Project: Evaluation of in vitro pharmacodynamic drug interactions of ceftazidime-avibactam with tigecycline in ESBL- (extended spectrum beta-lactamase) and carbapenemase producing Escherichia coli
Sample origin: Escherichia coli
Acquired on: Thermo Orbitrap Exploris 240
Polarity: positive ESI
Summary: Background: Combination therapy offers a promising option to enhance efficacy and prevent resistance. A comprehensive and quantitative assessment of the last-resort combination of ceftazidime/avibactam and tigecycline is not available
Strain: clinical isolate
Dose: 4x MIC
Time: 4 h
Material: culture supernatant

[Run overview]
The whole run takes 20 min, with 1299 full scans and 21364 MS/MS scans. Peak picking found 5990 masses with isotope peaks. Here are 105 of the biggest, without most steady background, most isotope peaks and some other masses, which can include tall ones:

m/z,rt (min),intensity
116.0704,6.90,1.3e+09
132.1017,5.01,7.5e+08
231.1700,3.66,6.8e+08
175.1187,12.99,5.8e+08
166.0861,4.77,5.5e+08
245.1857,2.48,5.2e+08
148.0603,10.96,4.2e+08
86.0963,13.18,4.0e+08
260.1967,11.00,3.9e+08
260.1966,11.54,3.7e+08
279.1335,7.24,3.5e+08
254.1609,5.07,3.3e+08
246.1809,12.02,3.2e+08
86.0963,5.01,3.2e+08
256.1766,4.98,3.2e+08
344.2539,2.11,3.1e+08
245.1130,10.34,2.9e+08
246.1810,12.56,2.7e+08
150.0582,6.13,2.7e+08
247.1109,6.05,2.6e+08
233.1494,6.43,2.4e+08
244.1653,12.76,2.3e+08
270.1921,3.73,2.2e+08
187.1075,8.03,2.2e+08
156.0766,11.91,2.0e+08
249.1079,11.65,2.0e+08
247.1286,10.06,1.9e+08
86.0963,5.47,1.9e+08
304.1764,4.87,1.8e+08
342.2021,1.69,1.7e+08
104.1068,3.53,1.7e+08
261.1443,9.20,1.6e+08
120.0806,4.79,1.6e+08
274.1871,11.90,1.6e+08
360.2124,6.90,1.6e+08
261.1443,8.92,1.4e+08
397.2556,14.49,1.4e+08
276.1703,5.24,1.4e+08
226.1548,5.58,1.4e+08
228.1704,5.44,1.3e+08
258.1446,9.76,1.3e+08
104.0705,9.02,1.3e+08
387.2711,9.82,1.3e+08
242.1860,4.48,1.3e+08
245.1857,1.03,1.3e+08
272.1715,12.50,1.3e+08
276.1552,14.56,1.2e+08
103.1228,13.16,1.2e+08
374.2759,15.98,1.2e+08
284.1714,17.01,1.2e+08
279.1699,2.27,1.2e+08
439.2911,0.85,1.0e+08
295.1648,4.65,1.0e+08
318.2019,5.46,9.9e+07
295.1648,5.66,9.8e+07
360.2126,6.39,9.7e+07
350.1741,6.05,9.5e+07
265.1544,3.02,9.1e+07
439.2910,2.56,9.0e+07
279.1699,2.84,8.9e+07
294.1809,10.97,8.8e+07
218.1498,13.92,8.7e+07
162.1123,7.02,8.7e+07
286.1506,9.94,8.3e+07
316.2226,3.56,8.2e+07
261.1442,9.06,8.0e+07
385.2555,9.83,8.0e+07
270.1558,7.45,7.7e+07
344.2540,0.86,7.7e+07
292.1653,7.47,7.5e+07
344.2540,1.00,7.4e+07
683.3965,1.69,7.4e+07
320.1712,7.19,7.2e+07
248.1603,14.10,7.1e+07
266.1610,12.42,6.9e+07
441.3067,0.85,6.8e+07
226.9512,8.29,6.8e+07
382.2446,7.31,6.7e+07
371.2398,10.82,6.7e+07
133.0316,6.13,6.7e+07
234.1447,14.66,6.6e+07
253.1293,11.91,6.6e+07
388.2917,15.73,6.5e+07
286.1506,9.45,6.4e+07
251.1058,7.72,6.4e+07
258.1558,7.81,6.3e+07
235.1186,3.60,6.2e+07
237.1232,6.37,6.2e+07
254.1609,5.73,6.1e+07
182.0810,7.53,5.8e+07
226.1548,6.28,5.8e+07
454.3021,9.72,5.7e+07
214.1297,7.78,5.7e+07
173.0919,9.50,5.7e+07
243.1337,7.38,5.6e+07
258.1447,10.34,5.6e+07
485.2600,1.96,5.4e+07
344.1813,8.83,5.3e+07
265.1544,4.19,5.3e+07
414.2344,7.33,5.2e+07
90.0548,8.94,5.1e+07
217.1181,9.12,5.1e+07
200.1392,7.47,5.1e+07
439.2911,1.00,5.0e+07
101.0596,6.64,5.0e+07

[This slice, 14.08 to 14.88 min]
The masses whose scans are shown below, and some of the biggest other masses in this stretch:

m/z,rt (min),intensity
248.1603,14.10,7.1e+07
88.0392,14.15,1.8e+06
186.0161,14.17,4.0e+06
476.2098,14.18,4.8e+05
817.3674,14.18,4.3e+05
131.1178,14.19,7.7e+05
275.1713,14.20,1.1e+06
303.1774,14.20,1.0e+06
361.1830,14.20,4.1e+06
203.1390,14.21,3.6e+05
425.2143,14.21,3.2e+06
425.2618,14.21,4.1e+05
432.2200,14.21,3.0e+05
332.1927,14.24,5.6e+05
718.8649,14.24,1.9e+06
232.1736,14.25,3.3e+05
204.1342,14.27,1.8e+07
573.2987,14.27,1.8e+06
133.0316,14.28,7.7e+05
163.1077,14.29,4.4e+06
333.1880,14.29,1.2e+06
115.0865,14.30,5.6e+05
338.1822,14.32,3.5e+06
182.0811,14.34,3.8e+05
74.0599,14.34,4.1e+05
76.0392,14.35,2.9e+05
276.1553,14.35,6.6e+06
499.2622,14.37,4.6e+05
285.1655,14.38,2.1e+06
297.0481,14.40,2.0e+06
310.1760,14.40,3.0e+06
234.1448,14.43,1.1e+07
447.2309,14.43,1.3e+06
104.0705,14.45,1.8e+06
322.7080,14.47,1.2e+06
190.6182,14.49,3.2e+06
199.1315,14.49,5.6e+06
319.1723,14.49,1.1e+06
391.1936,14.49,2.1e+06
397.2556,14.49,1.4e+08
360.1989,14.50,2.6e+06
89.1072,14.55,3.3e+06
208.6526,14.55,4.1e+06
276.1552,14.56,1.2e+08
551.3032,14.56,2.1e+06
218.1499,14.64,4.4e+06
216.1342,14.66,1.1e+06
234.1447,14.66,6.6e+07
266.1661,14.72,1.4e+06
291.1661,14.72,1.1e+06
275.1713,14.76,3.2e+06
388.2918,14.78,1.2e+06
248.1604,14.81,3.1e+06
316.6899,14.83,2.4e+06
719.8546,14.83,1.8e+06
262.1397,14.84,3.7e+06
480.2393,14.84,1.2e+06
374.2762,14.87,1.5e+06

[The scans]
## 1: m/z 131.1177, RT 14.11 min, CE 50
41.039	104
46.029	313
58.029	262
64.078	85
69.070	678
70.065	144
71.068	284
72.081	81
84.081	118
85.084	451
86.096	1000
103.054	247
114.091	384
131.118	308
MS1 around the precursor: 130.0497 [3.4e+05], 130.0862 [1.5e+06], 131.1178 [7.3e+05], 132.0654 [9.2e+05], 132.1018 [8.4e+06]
[M+H]+ of C6H14N2O; best candidate, uncertain: N-(5-aminopentyl)formamide, NCCCCCNC=O.
Ranked candidates for C6H14N2O [M+H]+:
N-(5-aminopentyl)formamide, NCCCCCNC=O 66%
something else 34%
Peak assignments:
131.118 = precursor
114.091 = C6H12NO+ (loss of NH3)
86.096 = C5H12N+ (loss of CH3NO)
84.081 = C5H10N+ (loss of CH5NO)
72.081 = C4H10N+ (loss of C2H5NO)
70.065 = C4H8N+ (loss of C2H7NO)
69.070 = C5H9+ (loss of CH6N2O)
58.029 = C2H4NO+ (loss of C4H11N)
46.029 = CH4NO+ (loss of C5H11N)
41.039 = C3H5+ (loss of C3H10N2O)

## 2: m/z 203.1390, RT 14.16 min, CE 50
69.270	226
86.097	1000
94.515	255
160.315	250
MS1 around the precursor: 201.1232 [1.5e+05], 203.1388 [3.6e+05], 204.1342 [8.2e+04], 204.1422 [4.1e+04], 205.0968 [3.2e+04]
Likely formula C9H18N2O3 ([M+H]+, ion C9H19N2O3+). This scan alone may not settle the call.
Ranked candidates for C9H18N2O3 [M+H]+:
Ala-Ile, CCC(C)C(NC(=O)C(C)N)C(=O)O 22%
Ala-Leu, CC(C)CC(NC(=O)C(C)N)C(=O)O 4%
something else 74%
Peak assignments:
86.097 = C5H12N+

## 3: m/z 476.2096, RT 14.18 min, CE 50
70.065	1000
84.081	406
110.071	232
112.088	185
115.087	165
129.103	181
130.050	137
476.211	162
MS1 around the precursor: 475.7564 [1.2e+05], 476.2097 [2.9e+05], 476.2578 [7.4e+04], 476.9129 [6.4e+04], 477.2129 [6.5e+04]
Low-mass fragments fit 130.050 C5H8NO3+, 129.103 C6H13N2O+, 115.087 C5H11N2O+, 110.071 C5H8N3+, 84.081 C5H10N+, 70.065 C4H8N+. Tentative formulas, best first: C17H30N7O9+, score 0.29. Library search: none. The spectrum may be mixed.

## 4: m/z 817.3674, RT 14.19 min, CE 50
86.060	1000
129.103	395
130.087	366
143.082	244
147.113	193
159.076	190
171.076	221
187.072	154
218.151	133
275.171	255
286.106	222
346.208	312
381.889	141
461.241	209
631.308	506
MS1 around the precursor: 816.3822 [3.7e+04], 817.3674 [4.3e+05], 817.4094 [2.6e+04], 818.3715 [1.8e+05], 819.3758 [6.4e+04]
Best ion formula, uncertain: C32H53N10O15+.
Peak assignments:
461.241 = C25H35NO7+•
346.208 = C14H28N5O5+
286.106 = C14H14N4O3+•
275.171 = C11H23N4O4+
171.076 = C7H11N2O3+
159.076 = C6H11N2O3+
147.113 = C6H15N2O2+
143.082 = C6H11N2O2+
130.087 = C6H12NO2+
129.103 = C6H13N2O+
86.060 = C4H8NO+

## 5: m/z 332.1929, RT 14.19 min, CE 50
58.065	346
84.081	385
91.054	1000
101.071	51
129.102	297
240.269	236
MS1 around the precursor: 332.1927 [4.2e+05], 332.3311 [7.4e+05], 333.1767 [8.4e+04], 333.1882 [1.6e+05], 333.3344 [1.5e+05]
Tentative formulas, best first: C13H26N5O5+, score 0.66. Top candidate: [M+H]+ of C13H25N5O5. Under C13H26N5O5+: fragments: 129.102 C6H13N2O+, 101.071 C4H9N2O+, 91.054 C7H7+, 84.081 C5H10N+, 58.065 C3H8N+. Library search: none. The spectrum may be mixed.

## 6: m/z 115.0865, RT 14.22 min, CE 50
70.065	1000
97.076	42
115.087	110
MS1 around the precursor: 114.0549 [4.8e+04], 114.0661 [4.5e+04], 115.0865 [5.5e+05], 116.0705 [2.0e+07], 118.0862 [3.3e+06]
Composition C5H11N2O+; not identified further.
Ranked candidates:
3-aminopiperidin-2-one, NC1CCCNC1=O as [M+H]+ 27%
Ornithine, NCCCC(N)C(=O)O as [M+H-H2O]+ 27%
prolinamide, NC(=O)C1CCCN1 as [M+H]+ 7%
something else 39%
Peak assignments:
115.087 = precursor
97.076 = C5H9N2+ (loss of H2O)
70.065 = C4H8N+ (loss of CH3NO)

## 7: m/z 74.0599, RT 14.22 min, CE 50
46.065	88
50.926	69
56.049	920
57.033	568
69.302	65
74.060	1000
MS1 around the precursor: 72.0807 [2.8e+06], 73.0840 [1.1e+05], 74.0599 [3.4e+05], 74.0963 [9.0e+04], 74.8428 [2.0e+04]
Composition C3H8NO+; not identified further. May be an in-source fragment.
Peak assignments:
74.060 = precursor
57.033 = C3H5O+ (loss of NH3)
56.049 = C3H6N+ (loss of H2O)
46.065 = C2H8N+ (loss of CO)

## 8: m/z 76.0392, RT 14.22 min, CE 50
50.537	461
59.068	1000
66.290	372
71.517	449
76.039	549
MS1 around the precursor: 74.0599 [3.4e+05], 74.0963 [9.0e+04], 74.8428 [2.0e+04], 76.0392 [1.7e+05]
Best ion formula, uncertain: C2H6NO2+. This scan alone may not settle the call. Much of the strong signal is not assigned to this ion.

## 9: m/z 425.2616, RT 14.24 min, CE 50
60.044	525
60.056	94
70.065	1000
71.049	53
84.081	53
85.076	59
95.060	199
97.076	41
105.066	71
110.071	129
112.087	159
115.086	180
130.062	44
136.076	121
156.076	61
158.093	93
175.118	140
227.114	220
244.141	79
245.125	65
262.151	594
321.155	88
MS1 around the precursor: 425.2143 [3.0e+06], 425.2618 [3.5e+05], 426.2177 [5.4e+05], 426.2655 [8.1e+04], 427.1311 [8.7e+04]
[M+H]+ of C18H32N8O4; a weak lead is CCC(C)C(NC(=O)C(N)CCCN=C(N)N)C(=O)NC(Cc1cnc[nH]1)C(=O)O or something close to it. This scan alone may not settle the call. The spectrum may be mixed.
Peak assignments:
321.155 = C15H21N4O4+
262.151 = C9H20N5O4+
244.141 = C9H18N5O3+
227.114 = C9H15N4O3+
175.118 = C6H15N4O2+
158.093 = C6H12N3O2+
156.076 = C6H10N3O2+
136.076 = C8H10NO+
130.062 = C4H8N3O2+
115.086 = C5H11N2O+
112.087 = C5H10N3+
110.071 = C5H8N3+
105.066 = C3H9N2O2+
97.076 = C5H9N2+
95.060 = C5H7N2+
85.076 = C4H9N2+
84.081 = C5H10N+
71.049 = C4H7O+
70.065 = C4H8N+
60.044 = C2H6NO+

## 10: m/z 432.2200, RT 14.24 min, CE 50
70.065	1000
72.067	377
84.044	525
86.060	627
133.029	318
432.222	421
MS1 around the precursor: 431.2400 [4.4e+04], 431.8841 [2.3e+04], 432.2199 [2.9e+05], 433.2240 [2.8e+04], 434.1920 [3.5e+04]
Best ion formula, uncertain: C16H30N7O7+. This ion alone may not settle the call.
Peak assignments:
432.222 = precursor
133.029 = C8H5O2+
86.060 = C4H8NO+
84.044 = C4H6NO+
70.065 = C4H8N+

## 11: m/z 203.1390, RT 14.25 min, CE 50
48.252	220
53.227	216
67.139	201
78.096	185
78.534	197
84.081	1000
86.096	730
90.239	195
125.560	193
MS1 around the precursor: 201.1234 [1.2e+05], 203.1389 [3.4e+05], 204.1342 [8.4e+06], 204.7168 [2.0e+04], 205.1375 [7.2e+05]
Composition C9H19N2O3+; not identified further.
Peak assignments:
86.096 = C5H12N+
84.081 = C5H10N+

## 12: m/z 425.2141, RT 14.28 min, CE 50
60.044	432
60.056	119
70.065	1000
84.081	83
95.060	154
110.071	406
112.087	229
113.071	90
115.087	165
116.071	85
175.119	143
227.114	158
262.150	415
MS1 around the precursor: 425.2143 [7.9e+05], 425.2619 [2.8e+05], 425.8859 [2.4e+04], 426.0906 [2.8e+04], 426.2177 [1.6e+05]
[M+H]+ of C18H28N6O6; a weak lead is Ser-Arg-Tyr, NC(N)=NCCCC(NC(=O)C(N)CO)C(=O)NC(Cc1ccc(O)cc1)C(=O)O or something close to it.
Ranked candidates for C18H28N6O6 [M+H]+:
Ser-Arg-Tyr, NC(N)=NCCCC(NC(=O)C(N)CO)C(=O)NC(Cc1ccc(O)cc1)C(=O)O 36%
something else 64%
Peak assignments:
262.150 = C9H20N5O4+
227.114 = C9H15N4O3+
175.119 = C6H15N4O2+
116.071 = C5H10NO2+
115.087 = C5H11N2O+
113.071 = C5H9N2O+
112.087 = C5H10N3+
110.071 = C5H8N3+
95.060 = C5H7N2+
84.081 = C5H10N+
70.065 = C4H8N+
60.044 = C2H6NO+

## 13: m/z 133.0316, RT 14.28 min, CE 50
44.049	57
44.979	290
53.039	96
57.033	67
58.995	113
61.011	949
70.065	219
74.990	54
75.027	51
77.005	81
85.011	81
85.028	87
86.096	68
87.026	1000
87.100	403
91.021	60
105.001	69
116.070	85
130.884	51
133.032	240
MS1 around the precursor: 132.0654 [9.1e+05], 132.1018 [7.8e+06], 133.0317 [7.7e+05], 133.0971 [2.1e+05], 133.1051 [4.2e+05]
Mass differences fit CH2O2 to 87.026. Low-mass fragments fit 85.028 C4H5O2+, 57.033 C3H5O+, 53.039 C4H5+. No confident formula. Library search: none.

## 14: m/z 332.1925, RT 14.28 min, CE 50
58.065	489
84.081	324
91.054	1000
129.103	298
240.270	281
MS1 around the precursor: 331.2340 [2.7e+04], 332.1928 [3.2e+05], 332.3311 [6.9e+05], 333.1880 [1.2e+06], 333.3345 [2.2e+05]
Tentative formulas, best first: C13H26N5O5+, score 0.55. Top candidate: [M+H]+ of C13H25N5O5. Under C13H26N5O5+: assigned ions: 129.103 C6H13N2O+, 91.054 C7H7+, 84.081 C5H10N+, 58.065 C3H8N+. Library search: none. The spectrum may be mixed.

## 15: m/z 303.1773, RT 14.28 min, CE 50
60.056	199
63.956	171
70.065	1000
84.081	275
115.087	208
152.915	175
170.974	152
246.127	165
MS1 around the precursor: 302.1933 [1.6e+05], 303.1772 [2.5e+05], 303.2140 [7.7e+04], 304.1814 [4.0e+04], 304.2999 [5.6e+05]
Composition C11H23N6O4+; not identified further. Class: Polypeptides. This scan alone may not settle the call.
Peak assignments:
115.087 = C5H11N2O+
84.081 = C5H10N+
70.065 = C4H8N+

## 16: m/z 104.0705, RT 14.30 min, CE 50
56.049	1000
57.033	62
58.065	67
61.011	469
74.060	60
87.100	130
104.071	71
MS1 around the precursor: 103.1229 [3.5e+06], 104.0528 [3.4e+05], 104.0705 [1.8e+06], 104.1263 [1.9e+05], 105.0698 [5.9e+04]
Likely formula C4H9NO2 ([M+H]+, ion C4H10NO2+).
Ranked candidates for C4H9NO2 [M+H]+:
(3-aminooxetan-3-yl)methanol, NC1(CO)COC1 11%
something else 89%
Peak assignments:
104.071 = precursor
74.060 = C3H8NO+ (loss of CH2O)
58.065 = C3H8N+ (loss of CH2O2)
57.033 = C3H5O+ (loss of CH5NO)
56.049 = C3H6N+ (loss of CH4O2)

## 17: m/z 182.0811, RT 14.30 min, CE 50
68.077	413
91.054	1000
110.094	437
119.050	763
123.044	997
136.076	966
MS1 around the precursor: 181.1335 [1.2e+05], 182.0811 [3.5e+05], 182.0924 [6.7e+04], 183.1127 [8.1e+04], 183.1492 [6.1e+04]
[M+H]+ of C9H11NO3, probably Tyrosine, NC(Cc1ccc(O)cc1)C(=O)O. Class: Carboxylic acids and derivatives.
Ranked candidates for C9H11NO3 [M+H]+:
Tyrosine, NC(Cc1ccc(O)cc1)C(=O)O 89%
something else 11%
Peak assignments:
136.076 = C8H10NO+ tyrosine immonium
123.044 = C7H7O2+ (loss of C2H5NO)
119.050 = C8H7O+ (loss of CH5NO2)
91.054 = C7H7+ benzyl/tropylium

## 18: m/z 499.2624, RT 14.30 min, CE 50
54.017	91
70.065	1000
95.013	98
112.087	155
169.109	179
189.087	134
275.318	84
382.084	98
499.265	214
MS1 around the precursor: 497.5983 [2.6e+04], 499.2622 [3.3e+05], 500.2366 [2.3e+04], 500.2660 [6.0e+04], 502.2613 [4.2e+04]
Likely formula C20H34N8O7 ([M+H]+, ion C20H35N8O7+). This scan alone may not settle the call.
Ranked candidates for C20H34N8O7 [M+H]+:
N=C(N)NCCCC(N)C(=O)NCC(=O)N1CCCC1C(=O)N1CC(O)CC1C(=O)NCC(=O)O (in silico) 14%
something else 86%
Peak assignments:
499.265 = precursor
169.109 = C7H13N4O+
112.087 = C5H10N3+
95.013 = C5H3O2+
70.065 = C4H8N+

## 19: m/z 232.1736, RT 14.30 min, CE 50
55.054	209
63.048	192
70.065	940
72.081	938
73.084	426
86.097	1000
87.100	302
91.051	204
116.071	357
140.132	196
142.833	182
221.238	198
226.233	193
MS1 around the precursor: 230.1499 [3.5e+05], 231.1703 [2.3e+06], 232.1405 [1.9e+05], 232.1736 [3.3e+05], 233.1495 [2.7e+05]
[M+H]+ of C11H22N2O3; a weak lead is ValylIsoleucine, CCC(C)C(NC(=O)C(N)C(C)C)C(=O)O or something close to it. What was isolated is the M+1 isotope of that ion.

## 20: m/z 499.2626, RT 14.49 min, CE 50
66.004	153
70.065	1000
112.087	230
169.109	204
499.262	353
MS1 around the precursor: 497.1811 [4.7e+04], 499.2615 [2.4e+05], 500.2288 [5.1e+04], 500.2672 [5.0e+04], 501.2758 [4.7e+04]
Composition C20H35N8O7+; not identified further. This scan alone may not settle the call.
Peak assignments:
499.262 = precursor
169.109 = C7H13N4O+
112.087 = C5H10N3+
70.065 = C4H8N+

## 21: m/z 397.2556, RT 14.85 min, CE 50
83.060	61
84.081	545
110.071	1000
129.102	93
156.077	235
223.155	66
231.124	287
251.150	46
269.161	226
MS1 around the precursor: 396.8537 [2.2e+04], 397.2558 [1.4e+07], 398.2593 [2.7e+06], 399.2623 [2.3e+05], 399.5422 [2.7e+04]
[M+H]+ of C18H32N6O4; a weak lead is CC(C)CC(NC(=O)C(Cc1cnc[nH]1)NC(=O)C(N)CCCCN)C(=O)O or something close to it.
Peak assignments:
269.161 = C12H21N4O3+
251.150 = C12H19N4O2+
223.155 = C11H19N4O+
156.077 = C6H10N3O2+
129.102 = C6H13N2O+
110.071 = C5H8N3+
84.081 = C5H10N+
83.060 = C4H7N2+

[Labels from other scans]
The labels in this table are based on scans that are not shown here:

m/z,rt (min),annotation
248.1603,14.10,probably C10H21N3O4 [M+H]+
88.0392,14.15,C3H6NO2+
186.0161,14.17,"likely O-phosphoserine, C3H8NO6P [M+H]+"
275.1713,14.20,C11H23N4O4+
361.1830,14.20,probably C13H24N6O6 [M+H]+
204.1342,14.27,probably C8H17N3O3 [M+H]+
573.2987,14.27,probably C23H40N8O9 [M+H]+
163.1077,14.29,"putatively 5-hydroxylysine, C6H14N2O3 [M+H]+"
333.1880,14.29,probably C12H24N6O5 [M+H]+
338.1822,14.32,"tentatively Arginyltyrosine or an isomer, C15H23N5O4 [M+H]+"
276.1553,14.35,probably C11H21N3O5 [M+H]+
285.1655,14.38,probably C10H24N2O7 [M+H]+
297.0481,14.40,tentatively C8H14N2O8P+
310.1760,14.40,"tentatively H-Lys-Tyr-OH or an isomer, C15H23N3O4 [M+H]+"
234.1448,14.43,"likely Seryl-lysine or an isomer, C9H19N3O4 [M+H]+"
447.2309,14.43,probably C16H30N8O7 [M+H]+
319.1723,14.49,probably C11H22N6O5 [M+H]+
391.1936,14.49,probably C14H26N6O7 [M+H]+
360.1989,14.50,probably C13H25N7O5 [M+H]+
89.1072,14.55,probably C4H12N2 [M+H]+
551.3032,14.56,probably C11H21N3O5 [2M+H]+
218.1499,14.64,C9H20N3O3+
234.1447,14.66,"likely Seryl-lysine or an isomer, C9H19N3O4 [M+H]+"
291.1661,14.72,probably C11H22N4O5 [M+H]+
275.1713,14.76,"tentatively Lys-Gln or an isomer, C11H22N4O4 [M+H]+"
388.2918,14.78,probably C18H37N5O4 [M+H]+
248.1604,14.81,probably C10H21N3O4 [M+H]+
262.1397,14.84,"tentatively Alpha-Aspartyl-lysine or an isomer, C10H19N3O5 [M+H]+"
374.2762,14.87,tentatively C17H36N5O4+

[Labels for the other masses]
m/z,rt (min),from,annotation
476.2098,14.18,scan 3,unknown
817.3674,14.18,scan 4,tentatively C32H53N10O15+
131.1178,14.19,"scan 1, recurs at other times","tentatively N-(5-aminopentyl)formamide, C6H14N2O [M+H]+ (perhaps background, or a peak's tail)"
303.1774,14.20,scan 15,probably C11H23N6O4+
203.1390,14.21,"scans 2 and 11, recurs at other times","probably C9H18N2O3 [M+H]+ (perhaps background, or a peak's tail)"
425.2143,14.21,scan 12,"tentatively Ser-Arg-Tyr or an isomer, C18H28N6O6 [M+H]+"
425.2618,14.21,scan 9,"tentatively CCC(C)C(NC(=O)C(N)CCCN=C(N)N)C(=O)NC(Cc1cnc[nH]1)C(=O)O or an isomer, C18H32N8O4 [M+H]+ (the spectrum may be mixed)"
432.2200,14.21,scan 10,tentatively C16H30N7O7+
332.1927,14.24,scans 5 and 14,unknown
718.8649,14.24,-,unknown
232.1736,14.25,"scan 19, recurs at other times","perhaps an isotope peak of C11H23N2O3+ (perhaps background, or a peak's tail)"
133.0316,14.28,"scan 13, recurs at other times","unknown (perhaps background, or a peak's tail)"
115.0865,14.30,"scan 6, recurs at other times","C5H11N2O+ (perhaps background, or a peak's tail)"
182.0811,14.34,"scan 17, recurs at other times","likely Tyrosine, C9H11NO3 [M+H]+ (perhaps background, or a peak's tail)"
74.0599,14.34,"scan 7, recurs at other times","C3H8NO+ (perhaps background, or a peak's tail)"
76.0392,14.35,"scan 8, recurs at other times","tentatively C2H6NO2+ (the spectrum may be mixed) (perhaps background, or a peak's tail)"
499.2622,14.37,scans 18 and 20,probably C20H34N8O7 [M+H]+
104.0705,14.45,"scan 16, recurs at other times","probably C4H9NO2 [M+H]+ (perhaps background, or a peak's tail)"
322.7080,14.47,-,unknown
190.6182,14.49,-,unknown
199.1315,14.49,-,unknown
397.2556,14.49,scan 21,"tentatively CC(C)CC(NC(=O)C(Cc1cnc[nH]1)NC(=O)C(N)CCCCN)C(=O)O or an isomer, C18H32N6O4 [M+H]+"
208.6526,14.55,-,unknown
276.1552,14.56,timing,probably [M+H]+ of the molecule that gives 551.3032 (C11H21N3O5)
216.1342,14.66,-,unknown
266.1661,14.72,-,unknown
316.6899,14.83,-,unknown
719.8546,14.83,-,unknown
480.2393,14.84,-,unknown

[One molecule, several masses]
- At 14.56 min, 2 masses probably come from one molecule, C11H21N3O5: 551.3032 [2M+H]+ and 276.1552 [M+H]+.